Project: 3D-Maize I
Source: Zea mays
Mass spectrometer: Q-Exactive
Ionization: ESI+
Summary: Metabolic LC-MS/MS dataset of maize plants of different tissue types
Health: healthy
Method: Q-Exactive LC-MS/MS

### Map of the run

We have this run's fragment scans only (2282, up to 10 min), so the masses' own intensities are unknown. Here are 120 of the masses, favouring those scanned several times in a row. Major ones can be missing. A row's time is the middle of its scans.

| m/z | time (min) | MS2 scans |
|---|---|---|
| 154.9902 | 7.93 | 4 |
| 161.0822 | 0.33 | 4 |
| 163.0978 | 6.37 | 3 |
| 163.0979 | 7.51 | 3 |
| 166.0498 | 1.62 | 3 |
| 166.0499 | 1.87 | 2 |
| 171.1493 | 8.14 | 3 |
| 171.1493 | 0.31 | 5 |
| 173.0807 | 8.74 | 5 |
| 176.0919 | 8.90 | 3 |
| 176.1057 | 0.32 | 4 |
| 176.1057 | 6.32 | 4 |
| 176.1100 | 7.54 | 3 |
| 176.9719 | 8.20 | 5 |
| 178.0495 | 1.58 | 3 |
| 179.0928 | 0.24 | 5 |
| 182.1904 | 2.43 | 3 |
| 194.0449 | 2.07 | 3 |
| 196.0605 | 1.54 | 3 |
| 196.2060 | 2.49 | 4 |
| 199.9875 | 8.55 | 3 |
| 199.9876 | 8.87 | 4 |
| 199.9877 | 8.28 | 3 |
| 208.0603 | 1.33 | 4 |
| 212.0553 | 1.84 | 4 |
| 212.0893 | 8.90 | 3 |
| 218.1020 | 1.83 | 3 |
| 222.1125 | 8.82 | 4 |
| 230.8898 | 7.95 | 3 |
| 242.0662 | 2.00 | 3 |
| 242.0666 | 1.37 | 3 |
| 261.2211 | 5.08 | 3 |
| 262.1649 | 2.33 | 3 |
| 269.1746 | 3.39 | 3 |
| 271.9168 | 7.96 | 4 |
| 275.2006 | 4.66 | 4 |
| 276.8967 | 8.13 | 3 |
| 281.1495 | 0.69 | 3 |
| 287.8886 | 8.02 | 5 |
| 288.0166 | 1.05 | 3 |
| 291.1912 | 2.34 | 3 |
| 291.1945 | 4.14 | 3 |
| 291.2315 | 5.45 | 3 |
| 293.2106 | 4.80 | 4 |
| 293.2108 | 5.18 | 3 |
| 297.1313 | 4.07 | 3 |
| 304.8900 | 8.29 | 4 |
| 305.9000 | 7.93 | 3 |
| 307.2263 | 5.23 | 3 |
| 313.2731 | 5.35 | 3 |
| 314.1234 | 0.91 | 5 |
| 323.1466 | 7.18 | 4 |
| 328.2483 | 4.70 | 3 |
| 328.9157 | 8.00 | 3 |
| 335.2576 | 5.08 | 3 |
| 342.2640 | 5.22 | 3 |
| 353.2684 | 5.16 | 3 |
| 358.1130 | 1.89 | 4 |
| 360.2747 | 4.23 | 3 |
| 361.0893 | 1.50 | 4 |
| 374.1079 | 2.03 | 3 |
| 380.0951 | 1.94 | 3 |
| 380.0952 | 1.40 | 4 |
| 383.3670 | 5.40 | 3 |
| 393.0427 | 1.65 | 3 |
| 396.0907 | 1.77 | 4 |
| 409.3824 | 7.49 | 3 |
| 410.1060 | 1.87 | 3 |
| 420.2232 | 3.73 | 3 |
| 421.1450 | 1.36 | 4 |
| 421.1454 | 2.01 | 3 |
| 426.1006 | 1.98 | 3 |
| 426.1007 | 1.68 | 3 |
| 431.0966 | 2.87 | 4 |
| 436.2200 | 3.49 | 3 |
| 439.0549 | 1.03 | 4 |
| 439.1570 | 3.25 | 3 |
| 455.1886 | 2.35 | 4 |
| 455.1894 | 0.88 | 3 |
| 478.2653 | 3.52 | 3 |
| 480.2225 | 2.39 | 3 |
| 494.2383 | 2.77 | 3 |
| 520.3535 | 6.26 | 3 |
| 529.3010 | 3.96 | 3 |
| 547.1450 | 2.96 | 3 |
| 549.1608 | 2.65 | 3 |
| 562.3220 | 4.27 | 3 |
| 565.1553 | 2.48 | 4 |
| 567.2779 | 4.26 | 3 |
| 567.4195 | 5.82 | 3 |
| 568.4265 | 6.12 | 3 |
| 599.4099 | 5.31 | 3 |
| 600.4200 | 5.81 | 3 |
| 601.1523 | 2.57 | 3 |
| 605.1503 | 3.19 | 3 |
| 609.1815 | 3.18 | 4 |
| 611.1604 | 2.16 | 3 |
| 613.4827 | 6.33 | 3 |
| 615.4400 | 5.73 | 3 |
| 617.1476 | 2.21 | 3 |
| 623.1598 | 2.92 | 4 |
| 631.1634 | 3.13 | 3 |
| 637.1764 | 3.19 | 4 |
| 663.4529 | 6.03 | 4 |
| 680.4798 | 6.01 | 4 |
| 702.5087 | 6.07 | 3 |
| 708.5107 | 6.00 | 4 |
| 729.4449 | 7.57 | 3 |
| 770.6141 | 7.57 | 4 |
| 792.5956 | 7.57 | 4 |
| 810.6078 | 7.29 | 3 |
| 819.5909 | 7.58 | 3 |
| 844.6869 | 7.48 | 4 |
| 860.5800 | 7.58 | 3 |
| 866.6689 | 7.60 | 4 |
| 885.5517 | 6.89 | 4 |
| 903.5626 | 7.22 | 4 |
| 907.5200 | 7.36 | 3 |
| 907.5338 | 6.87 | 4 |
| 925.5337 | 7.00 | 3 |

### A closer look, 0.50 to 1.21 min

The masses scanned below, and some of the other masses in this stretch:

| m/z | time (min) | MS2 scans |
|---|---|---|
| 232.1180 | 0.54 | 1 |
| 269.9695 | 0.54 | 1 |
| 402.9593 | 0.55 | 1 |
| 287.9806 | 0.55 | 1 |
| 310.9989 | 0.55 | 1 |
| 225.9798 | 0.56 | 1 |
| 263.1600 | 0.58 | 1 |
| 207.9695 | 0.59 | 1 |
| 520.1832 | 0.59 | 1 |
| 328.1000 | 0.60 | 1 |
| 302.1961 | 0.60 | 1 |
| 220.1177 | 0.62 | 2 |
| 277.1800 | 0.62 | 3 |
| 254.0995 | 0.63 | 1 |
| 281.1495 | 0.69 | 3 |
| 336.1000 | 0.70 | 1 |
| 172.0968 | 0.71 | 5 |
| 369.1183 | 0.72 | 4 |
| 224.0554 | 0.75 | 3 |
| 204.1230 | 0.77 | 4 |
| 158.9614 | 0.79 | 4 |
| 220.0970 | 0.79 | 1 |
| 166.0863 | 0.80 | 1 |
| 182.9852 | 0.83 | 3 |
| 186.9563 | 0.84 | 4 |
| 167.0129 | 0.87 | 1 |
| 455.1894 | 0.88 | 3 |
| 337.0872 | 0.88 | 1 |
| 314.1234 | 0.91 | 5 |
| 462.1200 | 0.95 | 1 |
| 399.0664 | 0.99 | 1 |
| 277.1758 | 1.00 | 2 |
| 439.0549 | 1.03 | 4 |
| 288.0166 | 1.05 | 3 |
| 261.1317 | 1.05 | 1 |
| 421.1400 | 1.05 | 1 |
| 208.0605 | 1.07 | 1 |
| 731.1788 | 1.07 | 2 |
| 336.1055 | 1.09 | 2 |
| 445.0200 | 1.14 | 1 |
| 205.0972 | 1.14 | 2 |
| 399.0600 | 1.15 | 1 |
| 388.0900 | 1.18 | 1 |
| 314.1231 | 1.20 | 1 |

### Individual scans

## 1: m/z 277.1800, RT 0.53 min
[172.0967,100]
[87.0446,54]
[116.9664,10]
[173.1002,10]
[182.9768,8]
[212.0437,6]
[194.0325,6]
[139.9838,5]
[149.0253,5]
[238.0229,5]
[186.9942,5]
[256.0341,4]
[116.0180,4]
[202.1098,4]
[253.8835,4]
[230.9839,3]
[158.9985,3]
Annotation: Best ion formula, uncertain: C17H25O3+. This spectrum alone may not be enough to confirm it. Some main peaks are unassigned, so the spectrum may be mixed.

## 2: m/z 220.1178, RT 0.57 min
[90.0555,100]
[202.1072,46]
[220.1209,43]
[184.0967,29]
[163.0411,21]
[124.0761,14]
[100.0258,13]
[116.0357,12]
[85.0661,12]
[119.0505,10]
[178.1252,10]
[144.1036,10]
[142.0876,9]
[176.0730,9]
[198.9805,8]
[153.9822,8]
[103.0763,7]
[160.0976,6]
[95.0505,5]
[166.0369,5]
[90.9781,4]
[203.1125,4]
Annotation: [M+H]+ of C9H17NO5; a weak lead is pantothenic acid, CC(C)(CO)C(O)C(=O)NCCC(=O)O or something close to it.
Ranked candidates for C9H17NO5 [M+H]+:
  pantothenic acid, CC(C)(CO)C(O)C(=O)NCCC(=O)O (0.26)
  none of these (0.74)

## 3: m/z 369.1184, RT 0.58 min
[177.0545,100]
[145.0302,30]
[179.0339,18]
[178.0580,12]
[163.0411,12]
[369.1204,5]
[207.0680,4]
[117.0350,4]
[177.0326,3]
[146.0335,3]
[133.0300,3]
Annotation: Tentatively 3-O-Feruloylquinic acid, COc1cc(C=CC(=O)OC2CC(O)(C(=O)O)CC(O)C2O)ccc1O (C17H20O9, [M+H]+). This scan alone may not settle the call.
Ranked candidates for C17H20O9 [M+H]+:
  3-O-Feruloylquinic acid, COc1cc(C=CC(=O)OC2CC(O)(C(=O)O)CC(O)C2O)ccc1O (0.65)
  COc1ccc(C=CC(=O)OC2CC(O)(C(=O)O)CC(O)C2O)cc1O (0.07)
  4-Feruloylquinic acid, COc1cc(C=CC(=O)OC2C(O)CC(O)(C(=O)O)CC2O)ccc1O (0.04)
  none of these (0.24)

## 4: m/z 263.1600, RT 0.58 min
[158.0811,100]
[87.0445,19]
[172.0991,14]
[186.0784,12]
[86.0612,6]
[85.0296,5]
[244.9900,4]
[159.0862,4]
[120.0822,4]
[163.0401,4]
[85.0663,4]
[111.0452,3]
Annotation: Best ion formula, uncertain: C11H23N2O5+. This scan alone may not settle the call.

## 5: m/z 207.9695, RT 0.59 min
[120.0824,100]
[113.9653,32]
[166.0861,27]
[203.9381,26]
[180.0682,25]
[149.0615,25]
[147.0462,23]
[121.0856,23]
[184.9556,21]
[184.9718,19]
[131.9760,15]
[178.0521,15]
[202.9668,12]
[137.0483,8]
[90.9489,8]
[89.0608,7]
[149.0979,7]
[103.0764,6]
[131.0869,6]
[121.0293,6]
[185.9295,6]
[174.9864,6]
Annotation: Likely inorganic or metal-containing ion. This scan alone may not settle the call.

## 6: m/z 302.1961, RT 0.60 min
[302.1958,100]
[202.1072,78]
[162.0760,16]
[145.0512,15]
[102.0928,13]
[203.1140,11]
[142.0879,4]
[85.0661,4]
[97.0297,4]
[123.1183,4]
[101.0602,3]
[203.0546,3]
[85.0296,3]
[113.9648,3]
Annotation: Likely formula C15H27NO5 ([M+H]+, ion C15H28NO5+). This scan alone may not settle the call.
Ranked candidates for C15H27NO5 [M+H]+:
  CC1(C)CC(O)CC(C)(C)N1CCOC(=O)CCC(=O)O (0.42)
  none of these (0.58)

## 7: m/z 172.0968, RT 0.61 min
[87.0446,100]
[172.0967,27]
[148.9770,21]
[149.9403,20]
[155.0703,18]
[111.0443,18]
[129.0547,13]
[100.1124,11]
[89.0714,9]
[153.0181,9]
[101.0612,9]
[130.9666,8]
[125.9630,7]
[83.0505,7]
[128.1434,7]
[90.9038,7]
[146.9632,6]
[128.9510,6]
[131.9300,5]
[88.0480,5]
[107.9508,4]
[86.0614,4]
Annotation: Best ion formula, uncertain: C8H14NO3+. May be an in-source fragment.

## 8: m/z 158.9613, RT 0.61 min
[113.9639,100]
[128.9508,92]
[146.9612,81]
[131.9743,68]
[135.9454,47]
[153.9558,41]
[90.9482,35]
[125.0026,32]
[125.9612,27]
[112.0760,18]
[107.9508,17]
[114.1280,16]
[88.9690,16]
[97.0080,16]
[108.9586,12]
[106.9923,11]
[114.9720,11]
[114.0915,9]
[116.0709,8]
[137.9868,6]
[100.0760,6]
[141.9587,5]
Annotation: Likely salt cluster ion.

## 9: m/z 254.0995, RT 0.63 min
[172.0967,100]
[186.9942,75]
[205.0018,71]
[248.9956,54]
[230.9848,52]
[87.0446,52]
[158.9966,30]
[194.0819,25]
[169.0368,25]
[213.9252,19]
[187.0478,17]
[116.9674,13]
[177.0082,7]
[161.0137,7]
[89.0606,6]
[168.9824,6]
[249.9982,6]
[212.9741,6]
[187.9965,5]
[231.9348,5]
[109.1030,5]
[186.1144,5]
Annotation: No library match. No confident formula. Low-mass fragments fit 89.0606 C4H9O2+, 87.0446 C4H7O2+.

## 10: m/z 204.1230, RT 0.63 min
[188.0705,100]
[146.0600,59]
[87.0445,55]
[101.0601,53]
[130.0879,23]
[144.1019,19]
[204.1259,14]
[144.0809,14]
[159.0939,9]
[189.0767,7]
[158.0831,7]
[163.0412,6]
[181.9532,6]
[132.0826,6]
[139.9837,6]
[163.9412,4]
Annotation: Best ion formula, uncertain: C9H18NO4+. Some main peaks are unassigned, so the spectrum may be mixed.

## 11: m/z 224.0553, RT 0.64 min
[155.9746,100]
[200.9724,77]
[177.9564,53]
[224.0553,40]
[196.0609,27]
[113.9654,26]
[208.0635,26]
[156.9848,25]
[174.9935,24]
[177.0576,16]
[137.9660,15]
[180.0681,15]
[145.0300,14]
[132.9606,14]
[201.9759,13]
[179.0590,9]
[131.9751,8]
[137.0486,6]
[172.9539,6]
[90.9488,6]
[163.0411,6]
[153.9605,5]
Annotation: Best ion formula, uncertain: C10H10NO5+. This scan alone may not settle the call. Some main peaks are unassigned, so the spectrum may be mixed.

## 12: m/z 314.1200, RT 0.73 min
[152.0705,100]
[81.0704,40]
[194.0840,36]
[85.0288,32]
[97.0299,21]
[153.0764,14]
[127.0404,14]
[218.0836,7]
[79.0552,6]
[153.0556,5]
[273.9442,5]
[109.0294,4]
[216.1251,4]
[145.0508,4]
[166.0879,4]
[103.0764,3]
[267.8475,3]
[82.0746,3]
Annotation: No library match. No confident formula. Low-mass fragments fit 85.0288 C4H5O2+, 81.0704 C6H9+.

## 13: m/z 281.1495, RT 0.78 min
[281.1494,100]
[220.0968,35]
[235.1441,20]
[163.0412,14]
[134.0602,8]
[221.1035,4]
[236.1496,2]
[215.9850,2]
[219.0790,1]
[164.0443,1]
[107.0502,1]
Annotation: Best ion formula, uncertain: C14H21N2O4+.

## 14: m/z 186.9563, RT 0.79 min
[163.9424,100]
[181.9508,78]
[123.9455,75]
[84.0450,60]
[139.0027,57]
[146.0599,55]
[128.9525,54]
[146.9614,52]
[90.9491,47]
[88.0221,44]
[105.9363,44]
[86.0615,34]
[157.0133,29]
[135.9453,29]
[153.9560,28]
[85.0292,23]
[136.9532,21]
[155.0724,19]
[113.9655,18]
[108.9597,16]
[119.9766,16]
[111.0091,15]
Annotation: Likely inorganic or metal-containing ion.

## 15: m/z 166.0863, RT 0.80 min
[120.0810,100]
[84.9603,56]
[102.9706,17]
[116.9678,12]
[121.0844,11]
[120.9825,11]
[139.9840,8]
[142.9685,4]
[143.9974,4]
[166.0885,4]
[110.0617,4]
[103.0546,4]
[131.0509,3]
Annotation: Likely Phenylalanine, NC(Cc1ccccc1)C(=O)O (C9H11NO2, [M+H]+).

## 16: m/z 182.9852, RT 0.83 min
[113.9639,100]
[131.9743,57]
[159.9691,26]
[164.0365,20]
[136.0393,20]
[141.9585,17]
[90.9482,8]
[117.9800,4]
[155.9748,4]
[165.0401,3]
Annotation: Likely inorganic or metal-containing ion.

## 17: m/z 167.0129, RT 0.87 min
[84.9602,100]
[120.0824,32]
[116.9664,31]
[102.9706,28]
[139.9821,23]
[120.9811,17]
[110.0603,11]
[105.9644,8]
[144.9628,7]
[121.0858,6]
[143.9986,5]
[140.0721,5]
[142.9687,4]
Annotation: Likely inorganic or metal-containing ion. This scan alone may not settle the call.

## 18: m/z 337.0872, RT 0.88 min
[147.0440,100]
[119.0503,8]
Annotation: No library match. Formula candidates: C20H14FO4+ 0.49.

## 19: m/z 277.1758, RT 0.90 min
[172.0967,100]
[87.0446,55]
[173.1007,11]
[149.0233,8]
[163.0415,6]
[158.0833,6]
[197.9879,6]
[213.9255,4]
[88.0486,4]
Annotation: Best ion formula, uncertain: C12H25N2O5+.

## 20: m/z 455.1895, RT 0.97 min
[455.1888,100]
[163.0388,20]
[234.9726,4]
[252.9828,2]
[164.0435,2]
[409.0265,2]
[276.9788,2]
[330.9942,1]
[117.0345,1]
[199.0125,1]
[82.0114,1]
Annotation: Tentatively 1,4,7,14,17,20-hexaoxacyclohexacosane-8,13,21,26-tetrone, O=C1CCCCC(=O)OCCOCCOC(=O)CCCCC(=O)OCCOCCO1 (C20H32O10, [M+Na]+). Another ion of the same compound would help confirm this.

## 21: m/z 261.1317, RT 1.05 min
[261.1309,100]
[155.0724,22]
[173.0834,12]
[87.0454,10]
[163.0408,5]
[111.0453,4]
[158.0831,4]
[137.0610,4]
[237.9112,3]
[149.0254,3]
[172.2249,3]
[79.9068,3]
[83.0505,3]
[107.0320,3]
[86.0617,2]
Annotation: Ion formula C10H22NaO6+; adduct and structure open. Another ion of the same compound would help confirm this.

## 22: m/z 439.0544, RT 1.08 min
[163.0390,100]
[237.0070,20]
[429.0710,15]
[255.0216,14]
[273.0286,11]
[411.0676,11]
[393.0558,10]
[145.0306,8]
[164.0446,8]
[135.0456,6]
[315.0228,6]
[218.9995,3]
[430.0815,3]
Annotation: Reads as calcium adduct ion (CaC17H19O11+).

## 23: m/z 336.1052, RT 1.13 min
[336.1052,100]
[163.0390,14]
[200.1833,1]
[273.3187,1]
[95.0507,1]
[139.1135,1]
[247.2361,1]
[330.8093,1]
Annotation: Likely formula C14H19NO7 ([M+Na]+, ion C14H19NNaO7+). Another ion of the same compound would help confirm this.

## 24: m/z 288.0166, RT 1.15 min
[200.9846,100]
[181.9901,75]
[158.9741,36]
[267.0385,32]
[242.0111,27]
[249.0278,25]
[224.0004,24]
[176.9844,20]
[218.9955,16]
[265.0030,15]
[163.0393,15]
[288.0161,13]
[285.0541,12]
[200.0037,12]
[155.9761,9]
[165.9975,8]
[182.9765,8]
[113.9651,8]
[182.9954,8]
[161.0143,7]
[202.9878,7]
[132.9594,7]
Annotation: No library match. No confident formula. Neutral losses: CH2O2 to 242.0111, CH2O2 + H2O to 224.0004, C5H7NO3 to 158.9741.

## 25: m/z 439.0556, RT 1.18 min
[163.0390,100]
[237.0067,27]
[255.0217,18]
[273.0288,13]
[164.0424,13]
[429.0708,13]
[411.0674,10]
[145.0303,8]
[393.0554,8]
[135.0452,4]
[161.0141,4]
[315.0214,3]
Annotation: Reads as calcium adduct ion (CaC17H19O11+).

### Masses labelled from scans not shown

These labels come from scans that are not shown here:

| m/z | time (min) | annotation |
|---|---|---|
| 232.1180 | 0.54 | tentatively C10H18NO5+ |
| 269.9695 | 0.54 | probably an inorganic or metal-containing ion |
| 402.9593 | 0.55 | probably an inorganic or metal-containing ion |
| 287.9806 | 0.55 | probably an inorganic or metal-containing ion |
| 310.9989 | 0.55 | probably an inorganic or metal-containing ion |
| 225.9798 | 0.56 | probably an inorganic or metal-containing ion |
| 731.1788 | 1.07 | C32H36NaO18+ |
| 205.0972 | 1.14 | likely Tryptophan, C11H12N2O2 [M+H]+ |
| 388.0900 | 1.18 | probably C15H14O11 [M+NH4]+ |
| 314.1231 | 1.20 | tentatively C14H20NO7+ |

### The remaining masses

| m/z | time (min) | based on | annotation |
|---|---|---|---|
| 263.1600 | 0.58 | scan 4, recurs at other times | tentatively C11H23N2O5+ (perhaps background, or a peak's tail) |
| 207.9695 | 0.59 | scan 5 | probably an inorganic or metal-containing ion |
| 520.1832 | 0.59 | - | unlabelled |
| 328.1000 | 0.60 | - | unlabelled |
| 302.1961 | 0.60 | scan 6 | probably C15H27NO5 [M+H]+ |
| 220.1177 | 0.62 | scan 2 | tentatively pantothenic acid or an isomer, C9H17NO5 [M+H]+ |
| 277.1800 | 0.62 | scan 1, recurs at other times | tentatively C17H25O3+ (the spectrum may be mixed) (perhaps background, or a peak's tail) |
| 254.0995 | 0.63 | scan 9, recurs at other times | unlabelled (perhaps background, or a peak's tail) |
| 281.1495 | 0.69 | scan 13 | tentatively C14H21N2O4+ |
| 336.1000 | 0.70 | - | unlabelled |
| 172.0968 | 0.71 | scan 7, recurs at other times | tentatively C8H14NO3+ (perhaps background, or a peak's tail) |
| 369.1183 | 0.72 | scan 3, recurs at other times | tentatively 3-O-Feruloylquinic acid, C17H20O9 [M+H]+ (perhaps background, or a peak's tail) |
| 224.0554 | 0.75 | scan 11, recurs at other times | tentatively C10H10NO5+ (the spectrum may be mixed) (perhaps background, or a peak's tail) |
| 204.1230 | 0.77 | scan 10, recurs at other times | tentatively C9H18NO4+ (the spectrum may be mixed) (perhaps background, or a peak's tail) |
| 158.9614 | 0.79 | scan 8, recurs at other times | probably a salt cluster ion (perhaps background, or a peak's tail) |
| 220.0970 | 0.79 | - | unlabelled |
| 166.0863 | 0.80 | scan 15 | likely Phenylalanine, C9H11NO2 [M+H]+ |
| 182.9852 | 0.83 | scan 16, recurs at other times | probably an inorganic or metal-containing ion (perhaps background, or a peak's tail) |
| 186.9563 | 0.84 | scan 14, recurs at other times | probably an inorganic or metal-containing ion (perhaps background, or a peak's tail) |
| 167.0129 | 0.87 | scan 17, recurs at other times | probably an inorganic or metal-containing ion (perhaps background, or a peak's tail) |
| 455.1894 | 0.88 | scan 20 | tentatively 1,4,7,14,17,20-hexaoxacyclohexacosane-8,13,21,26-tetrone, C20H32O10 [M+Na]+, usually a lab contaminant |
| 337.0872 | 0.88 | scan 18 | unlabelled |
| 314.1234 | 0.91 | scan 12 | unlabelled |
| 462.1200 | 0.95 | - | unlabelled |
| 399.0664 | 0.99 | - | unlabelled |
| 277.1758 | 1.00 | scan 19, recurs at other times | tentatively C12H25N2O5+ (perhaps background, or a peak's tail) |
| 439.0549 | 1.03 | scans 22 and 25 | probably a calcium adduct ion |
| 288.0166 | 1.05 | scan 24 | unlabelled |
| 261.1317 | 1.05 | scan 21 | probably C10H22NaO6+ |
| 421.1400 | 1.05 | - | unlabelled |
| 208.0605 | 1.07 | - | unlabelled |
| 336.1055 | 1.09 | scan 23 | probably C14H19NO7 [M+Na]+ |
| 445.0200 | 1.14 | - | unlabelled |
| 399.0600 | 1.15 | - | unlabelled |